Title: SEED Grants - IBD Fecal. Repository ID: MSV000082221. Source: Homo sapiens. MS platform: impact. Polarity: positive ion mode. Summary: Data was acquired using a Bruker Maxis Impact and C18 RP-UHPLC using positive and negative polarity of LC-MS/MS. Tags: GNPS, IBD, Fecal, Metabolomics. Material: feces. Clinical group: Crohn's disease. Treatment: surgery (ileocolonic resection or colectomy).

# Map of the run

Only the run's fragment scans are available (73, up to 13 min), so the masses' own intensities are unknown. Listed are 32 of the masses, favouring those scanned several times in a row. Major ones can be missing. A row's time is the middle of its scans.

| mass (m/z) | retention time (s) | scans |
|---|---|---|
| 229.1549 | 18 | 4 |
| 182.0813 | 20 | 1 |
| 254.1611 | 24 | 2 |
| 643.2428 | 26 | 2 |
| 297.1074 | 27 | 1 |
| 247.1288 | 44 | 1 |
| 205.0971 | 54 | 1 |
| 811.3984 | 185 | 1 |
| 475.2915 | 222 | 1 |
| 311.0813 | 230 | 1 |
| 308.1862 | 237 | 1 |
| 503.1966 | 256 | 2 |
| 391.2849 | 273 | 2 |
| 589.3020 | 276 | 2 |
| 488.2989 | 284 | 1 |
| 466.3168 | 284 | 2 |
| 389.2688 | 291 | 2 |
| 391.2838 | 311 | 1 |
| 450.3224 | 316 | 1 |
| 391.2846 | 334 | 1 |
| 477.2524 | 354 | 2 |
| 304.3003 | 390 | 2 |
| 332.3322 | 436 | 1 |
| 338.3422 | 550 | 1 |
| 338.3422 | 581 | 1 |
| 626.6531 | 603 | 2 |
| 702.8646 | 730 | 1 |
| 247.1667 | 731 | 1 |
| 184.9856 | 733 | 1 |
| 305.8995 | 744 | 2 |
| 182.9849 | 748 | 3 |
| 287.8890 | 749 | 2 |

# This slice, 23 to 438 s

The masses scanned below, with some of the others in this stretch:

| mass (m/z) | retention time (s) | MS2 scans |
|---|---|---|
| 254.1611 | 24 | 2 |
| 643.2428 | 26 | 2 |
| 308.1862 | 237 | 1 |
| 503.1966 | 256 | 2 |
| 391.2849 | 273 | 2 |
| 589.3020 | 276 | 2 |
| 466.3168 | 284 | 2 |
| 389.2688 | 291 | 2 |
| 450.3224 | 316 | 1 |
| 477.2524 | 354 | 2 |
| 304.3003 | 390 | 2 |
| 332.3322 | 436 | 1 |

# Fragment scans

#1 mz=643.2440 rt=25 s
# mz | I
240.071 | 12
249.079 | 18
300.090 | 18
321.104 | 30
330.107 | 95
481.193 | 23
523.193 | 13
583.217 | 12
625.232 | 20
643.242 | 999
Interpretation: Fragment formulas: 625.232 C29H31F2N8O6+, 523.193 C25H27N6O7+. Best formula C29H32F2N8O7 as [M+H]+; not identified further.

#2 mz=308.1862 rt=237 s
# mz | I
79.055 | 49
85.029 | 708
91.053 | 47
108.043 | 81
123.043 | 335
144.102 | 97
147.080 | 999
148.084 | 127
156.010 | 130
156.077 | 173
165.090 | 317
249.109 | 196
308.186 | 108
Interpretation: Peaks explained: 165.090 C10H13O2+, 147.080 C10H11O+, 144.102 C7H14NO2+, 85.029 C4H5O2+, 79.055 C6H7+. Composition C17H26NO4+; not identified further.

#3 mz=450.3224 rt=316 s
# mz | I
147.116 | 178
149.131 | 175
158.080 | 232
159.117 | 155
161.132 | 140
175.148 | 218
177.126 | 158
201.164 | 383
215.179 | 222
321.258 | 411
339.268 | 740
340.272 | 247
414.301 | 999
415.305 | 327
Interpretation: Fragment formulas: 414.301 C26H40NO3+, 339.268 C24H35O+, 321.258 C24H33+, 201.164 C15H21+. [M+H]+ of C26H43NO5. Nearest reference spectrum Glycoursodeoxycholic acid, CC(CCC(=O)NCC(=O)O)C1CCC2C3C(O)CC4CC(O)CCC4(C)C3CCC12C; the fit is partial, so an isomer is as likely. The isomer glycodeoxycholic acid (CC(CCC(=O)NCC(=O)O)C1CCC2C3CCC4CC(O)CCC4(C)C3CC(O)C12C) fits about as well. Belongs to Lipids and lipid-like molecules / Steroids and steroid derivatives.

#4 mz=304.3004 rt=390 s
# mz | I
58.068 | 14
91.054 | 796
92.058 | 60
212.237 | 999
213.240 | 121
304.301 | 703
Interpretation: Fragment formulas: 212.237 C14H30N+, 91.054 C7H7+. [M]+ of C21H38N: Benzododecinium, CCCCCCCCCCCC[N+](C)(C)Cc1ccccc1, or an isomer much like it. Likely class: Benzene and substituted derivatives.

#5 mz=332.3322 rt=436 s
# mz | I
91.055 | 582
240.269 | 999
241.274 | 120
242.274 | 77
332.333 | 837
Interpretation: Assigned product ions: 240.269 C16H34N+, 91.055 C7H7+. [M]+ of C23H42N: Benzyl-dimethyl-tetradecylammonium, CCCCCCCCCCCCCC[N+](C)(C)Cc1ccccc1, or an isomer much like it. Likely class: Benzene and substituted derivatives.

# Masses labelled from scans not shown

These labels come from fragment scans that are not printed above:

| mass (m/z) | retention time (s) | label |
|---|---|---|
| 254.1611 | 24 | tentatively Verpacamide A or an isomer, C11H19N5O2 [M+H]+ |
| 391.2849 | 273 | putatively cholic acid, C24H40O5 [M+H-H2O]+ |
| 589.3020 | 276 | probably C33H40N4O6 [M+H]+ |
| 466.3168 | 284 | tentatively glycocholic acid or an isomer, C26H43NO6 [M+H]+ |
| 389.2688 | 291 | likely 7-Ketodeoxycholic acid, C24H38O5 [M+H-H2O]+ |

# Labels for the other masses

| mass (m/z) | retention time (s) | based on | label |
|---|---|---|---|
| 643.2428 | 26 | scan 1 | probably C29H32F2N8O7 [M+H]+ |
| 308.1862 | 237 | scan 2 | C17H26NO4+ |
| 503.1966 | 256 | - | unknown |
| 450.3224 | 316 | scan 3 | tentatively Glycoursodeoxycholic acid or an isomer, C26H43NO5 [M+H]+ |
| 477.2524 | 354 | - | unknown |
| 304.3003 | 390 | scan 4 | Benzododecinium or an isomer, C21H38N [M]+, usually a lab contaminant |
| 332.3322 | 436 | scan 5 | Benzyl-dimethyl-tetradecylammonium or an isomer, C23H42N [M]+, usually a lab contaminant |